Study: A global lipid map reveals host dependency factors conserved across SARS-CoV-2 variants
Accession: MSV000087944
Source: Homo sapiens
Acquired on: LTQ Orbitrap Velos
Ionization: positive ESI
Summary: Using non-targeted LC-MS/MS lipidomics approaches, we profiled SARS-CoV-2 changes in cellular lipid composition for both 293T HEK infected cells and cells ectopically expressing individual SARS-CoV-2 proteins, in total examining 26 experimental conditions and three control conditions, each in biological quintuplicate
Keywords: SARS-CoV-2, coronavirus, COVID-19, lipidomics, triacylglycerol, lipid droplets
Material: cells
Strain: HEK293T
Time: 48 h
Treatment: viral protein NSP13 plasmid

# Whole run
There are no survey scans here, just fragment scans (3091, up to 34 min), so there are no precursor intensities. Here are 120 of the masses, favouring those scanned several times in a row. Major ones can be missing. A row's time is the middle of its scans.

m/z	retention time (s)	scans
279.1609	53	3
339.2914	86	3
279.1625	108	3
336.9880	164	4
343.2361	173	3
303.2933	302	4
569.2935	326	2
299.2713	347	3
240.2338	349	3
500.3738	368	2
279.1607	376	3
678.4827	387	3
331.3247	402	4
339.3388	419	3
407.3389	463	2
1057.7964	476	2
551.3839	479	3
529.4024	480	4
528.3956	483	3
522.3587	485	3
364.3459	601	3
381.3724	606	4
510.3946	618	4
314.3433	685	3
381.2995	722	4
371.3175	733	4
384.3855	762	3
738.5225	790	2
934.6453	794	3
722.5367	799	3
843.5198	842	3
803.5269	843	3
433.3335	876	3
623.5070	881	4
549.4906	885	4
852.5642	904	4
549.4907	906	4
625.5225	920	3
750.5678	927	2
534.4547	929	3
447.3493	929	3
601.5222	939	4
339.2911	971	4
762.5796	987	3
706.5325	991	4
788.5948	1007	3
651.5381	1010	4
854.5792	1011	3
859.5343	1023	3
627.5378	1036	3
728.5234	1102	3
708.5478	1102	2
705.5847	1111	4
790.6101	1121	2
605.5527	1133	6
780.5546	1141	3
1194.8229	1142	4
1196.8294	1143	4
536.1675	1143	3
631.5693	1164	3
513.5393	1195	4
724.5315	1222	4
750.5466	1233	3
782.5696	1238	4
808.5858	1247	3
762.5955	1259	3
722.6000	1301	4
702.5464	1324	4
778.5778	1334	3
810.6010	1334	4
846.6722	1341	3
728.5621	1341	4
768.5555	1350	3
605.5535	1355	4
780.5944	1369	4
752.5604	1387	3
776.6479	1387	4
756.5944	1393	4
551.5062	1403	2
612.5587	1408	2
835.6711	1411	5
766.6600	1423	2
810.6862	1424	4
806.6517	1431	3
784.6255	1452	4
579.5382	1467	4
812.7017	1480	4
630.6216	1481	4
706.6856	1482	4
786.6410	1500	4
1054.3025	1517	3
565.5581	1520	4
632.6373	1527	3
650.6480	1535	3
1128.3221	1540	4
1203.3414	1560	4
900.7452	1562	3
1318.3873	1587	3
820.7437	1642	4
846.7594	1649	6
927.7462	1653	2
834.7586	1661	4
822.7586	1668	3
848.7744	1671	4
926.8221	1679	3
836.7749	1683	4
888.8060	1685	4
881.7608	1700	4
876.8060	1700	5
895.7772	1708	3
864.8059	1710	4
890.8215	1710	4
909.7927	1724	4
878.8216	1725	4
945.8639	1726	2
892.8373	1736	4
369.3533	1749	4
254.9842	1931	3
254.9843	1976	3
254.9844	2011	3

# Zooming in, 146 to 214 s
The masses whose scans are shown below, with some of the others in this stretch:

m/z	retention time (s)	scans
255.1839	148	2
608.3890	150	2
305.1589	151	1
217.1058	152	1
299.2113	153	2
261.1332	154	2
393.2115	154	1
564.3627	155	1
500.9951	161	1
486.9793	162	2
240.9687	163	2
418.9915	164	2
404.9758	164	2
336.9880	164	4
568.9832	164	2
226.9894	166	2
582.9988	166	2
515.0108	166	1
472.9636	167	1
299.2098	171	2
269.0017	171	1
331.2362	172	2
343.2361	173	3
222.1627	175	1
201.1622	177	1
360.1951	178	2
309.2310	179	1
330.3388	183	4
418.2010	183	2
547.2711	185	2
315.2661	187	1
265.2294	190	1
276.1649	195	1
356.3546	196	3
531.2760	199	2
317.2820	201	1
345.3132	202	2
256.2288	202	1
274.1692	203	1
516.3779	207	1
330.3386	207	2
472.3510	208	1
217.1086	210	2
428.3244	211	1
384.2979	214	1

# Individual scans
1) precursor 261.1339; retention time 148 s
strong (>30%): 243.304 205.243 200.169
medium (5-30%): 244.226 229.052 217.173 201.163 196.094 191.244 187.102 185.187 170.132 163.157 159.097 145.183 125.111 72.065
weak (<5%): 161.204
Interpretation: Neutral losses: H3PO4 to 163.157. Low-mass fragments fit 163.157 C6H19N4O+. Formula: undetermined. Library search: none.

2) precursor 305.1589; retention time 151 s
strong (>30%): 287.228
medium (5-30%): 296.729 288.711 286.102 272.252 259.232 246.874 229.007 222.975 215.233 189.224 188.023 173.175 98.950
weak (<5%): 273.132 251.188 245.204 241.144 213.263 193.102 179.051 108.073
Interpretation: Tentative composition C12H26NaO7+. Another ion of the same compound would help confirm this. Some main peaks are unassigned, so the spectrum may be mixed.

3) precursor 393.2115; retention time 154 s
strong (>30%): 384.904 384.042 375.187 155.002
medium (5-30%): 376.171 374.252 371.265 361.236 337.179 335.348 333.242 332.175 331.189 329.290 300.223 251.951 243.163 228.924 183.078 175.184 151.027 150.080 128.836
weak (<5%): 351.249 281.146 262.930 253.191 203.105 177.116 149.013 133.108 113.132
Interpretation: The ion is C16H34NaO9+. Another ion of the same compound would help confirm this. Some main peaks are unassigned, so the spectrum may be mixed.

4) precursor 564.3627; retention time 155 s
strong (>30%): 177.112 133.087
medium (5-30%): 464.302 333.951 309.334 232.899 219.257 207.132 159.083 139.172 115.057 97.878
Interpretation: Likely dodecaethylene glycol, OCCOCCOCCOCCOCCOCCOCCOCCOCCOCCOCCOCCO (C24H50O13, [M+NH4]+). (p = 0.81). Likely class: Organooxygen compounds. A better scan would help confirm this.
Peaks:
m/z 133.087 C6H13O3+
m/z 177.112 C8H17O4+
Ranked candidates for C24H50O13 [M+NH4]+:
dodecaethylene glycol, OCCOCCOCCOCCOCCOCCOCCOCCOCCOCCOCCOCCO: 0.81
not listed: 0.19

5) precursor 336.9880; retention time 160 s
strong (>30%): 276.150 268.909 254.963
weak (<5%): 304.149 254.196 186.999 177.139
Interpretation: Likely inorganic or metal-containing ion. (p = 0.80)

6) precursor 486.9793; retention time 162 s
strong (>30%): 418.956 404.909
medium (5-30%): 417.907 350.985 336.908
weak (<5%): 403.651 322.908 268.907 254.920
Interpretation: Likely inorganic or metal-containing ion. (p = 0.65)

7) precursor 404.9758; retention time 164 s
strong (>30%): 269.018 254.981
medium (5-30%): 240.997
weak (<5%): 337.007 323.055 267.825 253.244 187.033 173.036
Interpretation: Probably not a sample metabolite as such: salt cluster ion, C8H9O8F3Na5+. A better scan would help confirm this. (p = 0.92)

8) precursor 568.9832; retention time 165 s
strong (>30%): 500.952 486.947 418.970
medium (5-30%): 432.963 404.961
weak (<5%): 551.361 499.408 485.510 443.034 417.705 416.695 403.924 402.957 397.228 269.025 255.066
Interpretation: Likely inorganic or metal-containing ion. (p = 0.65)

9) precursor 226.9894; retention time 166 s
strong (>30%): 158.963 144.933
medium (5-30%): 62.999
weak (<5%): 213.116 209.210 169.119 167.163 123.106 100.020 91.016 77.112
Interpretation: Likely inorganic or metal-containing ion. A better scan would help confirm this. (p = 0.78)

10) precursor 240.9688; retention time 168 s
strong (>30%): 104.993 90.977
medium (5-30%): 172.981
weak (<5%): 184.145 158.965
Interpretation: Probably not a sample metabolite as such: salt cluster ion, C4H5O6Na4+. (p = 0.97)

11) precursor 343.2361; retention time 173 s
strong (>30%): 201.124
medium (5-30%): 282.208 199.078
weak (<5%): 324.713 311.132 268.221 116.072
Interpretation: Formula candidates: C16H31N4O4+ 0.49. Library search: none.

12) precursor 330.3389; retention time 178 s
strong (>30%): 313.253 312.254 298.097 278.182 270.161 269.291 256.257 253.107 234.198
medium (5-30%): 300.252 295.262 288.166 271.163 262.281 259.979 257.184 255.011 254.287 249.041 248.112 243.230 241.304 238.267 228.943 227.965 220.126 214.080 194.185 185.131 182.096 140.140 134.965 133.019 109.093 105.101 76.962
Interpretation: Tentative composition C20H44NO2+. A better scan would help confirm this. Some main peaks are unassigned, so the spectrum may be mixed.

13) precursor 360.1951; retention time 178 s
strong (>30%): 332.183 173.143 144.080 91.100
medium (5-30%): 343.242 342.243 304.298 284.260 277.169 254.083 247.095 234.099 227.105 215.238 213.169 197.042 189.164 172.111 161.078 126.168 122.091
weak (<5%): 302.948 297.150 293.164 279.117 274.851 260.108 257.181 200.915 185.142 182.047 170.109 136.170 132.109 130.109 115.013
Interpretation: The ion is C20H22N7+. A better scan would help confirm this. Some main peaks are unassigned, so the spectrum may be mixed.

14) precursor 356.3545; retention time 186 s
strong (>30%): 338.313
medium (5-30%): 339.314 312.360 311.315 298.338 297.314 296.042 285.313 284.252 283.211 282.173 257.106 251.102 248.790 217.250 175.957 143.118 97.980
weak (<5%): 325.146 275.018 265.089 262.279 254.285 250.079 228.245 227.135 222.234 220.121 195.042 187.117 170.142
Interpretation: Tentative composition C22H46NO2+. Some main peaks are unassigned, so the spectrum may be mixed.

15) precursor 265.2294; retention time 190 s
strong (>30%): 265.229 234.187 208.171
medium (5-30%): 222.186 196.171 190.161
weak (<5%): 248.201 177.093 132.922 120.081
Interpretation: Formula only (level 4): C16H28N2O, [M+H]+.
Peaks:
m/z 120.081 C8H10N+
m/z 190.161 C13H20N+
m/z 196.171 C12H22NO+
m/z 208.171 C13H22NO+
m/z 222.186 C14H24NO+
m/z 234.187 C15H24NO+
m/z 265.229 C16H29N2O+ precursor

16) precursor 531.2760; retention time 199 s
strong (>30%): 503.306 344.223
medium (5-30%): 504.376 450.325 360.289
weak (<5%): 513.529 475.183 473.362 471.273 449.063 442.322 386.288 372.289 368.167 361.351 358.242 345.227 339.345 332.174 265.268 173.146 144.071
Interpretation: The ion is C30H31N10+. A better scan would help confirm this. Some main peaks are unassigned, so the spectrum may be mixed.

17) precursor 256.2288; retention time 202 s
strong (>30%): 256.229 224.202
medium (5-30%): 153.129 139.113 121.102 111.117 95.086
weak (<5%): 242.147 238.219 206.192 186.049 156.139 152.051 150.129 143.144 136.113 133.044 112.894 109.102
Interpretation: Tentative composition C15H30NO2+. (p = 0.79).
Peaks:
m/z 95.086 C7H11+
m/z 111.117 C8H15+
m/z 121.102 C9H13+
m/z 136.113 C9H14N+
m/z 139.113 C9H15O+
m/z 143.144 C9H19O+
m/z 153.129 C10H17O+
m/z 156.139 C9H18NO+
m/z 206.192 C14H24N+
m/z 224.202 C14H26NO+
m/z 238.219 C15H28NO+
m/z 256.229 C15H30NO2+ precursor

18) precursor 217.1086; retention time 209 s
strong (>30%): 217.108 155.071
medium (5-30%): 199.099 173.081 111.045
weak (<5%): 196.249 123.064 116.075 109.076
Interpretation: Neutral losses: H2O to 199.099. Formula candidates: C10H17O5+ 0.73. If right, neutral C10H16O5, [M+H]+. Assuming C10H17O5+: peaks explained: 173.081 C8H13O4+, 155.071 C8H11O3+, 111.045 C6H7O2+. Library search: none.

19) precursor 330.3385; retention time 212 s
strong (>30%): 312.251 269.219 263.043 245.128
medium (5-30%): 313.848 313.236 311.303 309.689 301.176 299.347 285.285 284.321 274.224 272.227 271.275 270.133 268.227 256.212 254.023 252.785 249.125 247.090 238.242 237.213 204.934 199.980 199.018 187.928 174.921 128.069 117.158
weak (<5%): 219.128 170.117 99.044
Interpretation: Tentative composition C20H44NO2+. Some main peaks are unassigned, so the spectrum may be mixed.

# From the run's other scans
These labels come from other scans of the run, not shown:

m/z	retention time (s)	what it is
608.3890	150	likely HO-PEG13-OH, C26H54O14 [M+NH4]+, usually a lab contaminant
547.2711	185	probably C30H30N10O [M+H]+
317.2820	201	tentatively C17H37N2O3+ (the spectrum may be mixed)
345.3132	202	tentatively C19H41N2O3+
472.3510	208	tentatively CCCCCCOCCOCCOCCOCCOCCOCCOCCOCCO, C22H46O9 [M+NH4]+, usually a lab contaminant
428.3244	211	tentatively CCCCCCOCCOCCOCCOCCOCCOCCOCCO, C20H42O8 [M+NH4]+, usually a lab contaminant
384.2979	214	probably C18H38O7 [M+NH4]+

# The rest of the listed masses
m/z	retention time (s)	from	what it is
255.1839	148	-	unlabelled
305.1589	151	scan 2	tentatively C12H26NaO7+ (the spectrum may be mixed)
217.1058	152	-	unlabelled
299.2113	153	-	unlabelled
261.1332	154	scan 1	unlabelled
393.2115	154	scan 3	probably C16H34NaO9+ (the spectrum may be mixed)
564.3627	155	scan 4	likely dodecaethylene glycol, C24H50O13 [M+NH4]+, usually a lab contaminant
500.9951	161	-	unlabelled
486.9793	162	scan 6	probably an inorganic or metal-containing ion
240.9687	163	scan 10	probably a salt cluster ion
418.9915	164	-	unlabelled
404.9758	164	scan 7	probably a salt cluster ion
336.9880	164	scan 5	probably an inorganic or metal-containing ion
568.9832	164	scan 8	probably an inorganic or metal-containing ion
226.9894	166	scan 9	probably an inorganic or metal-containing ion
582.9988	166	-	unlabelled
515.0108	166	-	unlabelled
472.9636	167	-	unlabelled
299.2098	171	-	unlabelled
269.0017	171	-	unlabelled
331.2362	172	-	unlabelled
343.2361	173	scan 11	unlabelled
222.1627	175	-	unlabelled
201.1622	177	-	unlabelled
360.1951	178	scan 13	probably C20H22N7+ (the spectrum may be mixed)
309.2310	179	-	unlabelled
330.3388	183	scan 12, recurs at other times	tentatively C20H44NO2+ (the spectrum may be mixed) (perhaps background, or a peak's tail)
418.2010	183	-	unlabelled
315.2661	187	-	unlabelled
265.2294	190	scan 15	probably C16H28N2O [M+H]+
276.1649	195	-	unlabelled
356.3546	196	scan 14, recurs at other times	tentatively C22H46NO2+ (the spectrum may be mixed) (perhaps background, or a peak's tail)
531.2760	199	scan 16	probably C30H31N10+ (the spectrum may be mixed)
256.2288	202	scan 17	tentatively C15H30NO2+
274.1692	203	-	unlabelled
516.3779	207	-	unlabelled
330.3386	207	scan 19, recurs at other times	tentatively C20H44NO2+ (the spectrum may be mixed) (perhaps background, or a peak's tail)
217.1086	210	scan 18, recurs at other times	unlabelled (perhaps background, or a peak's tail)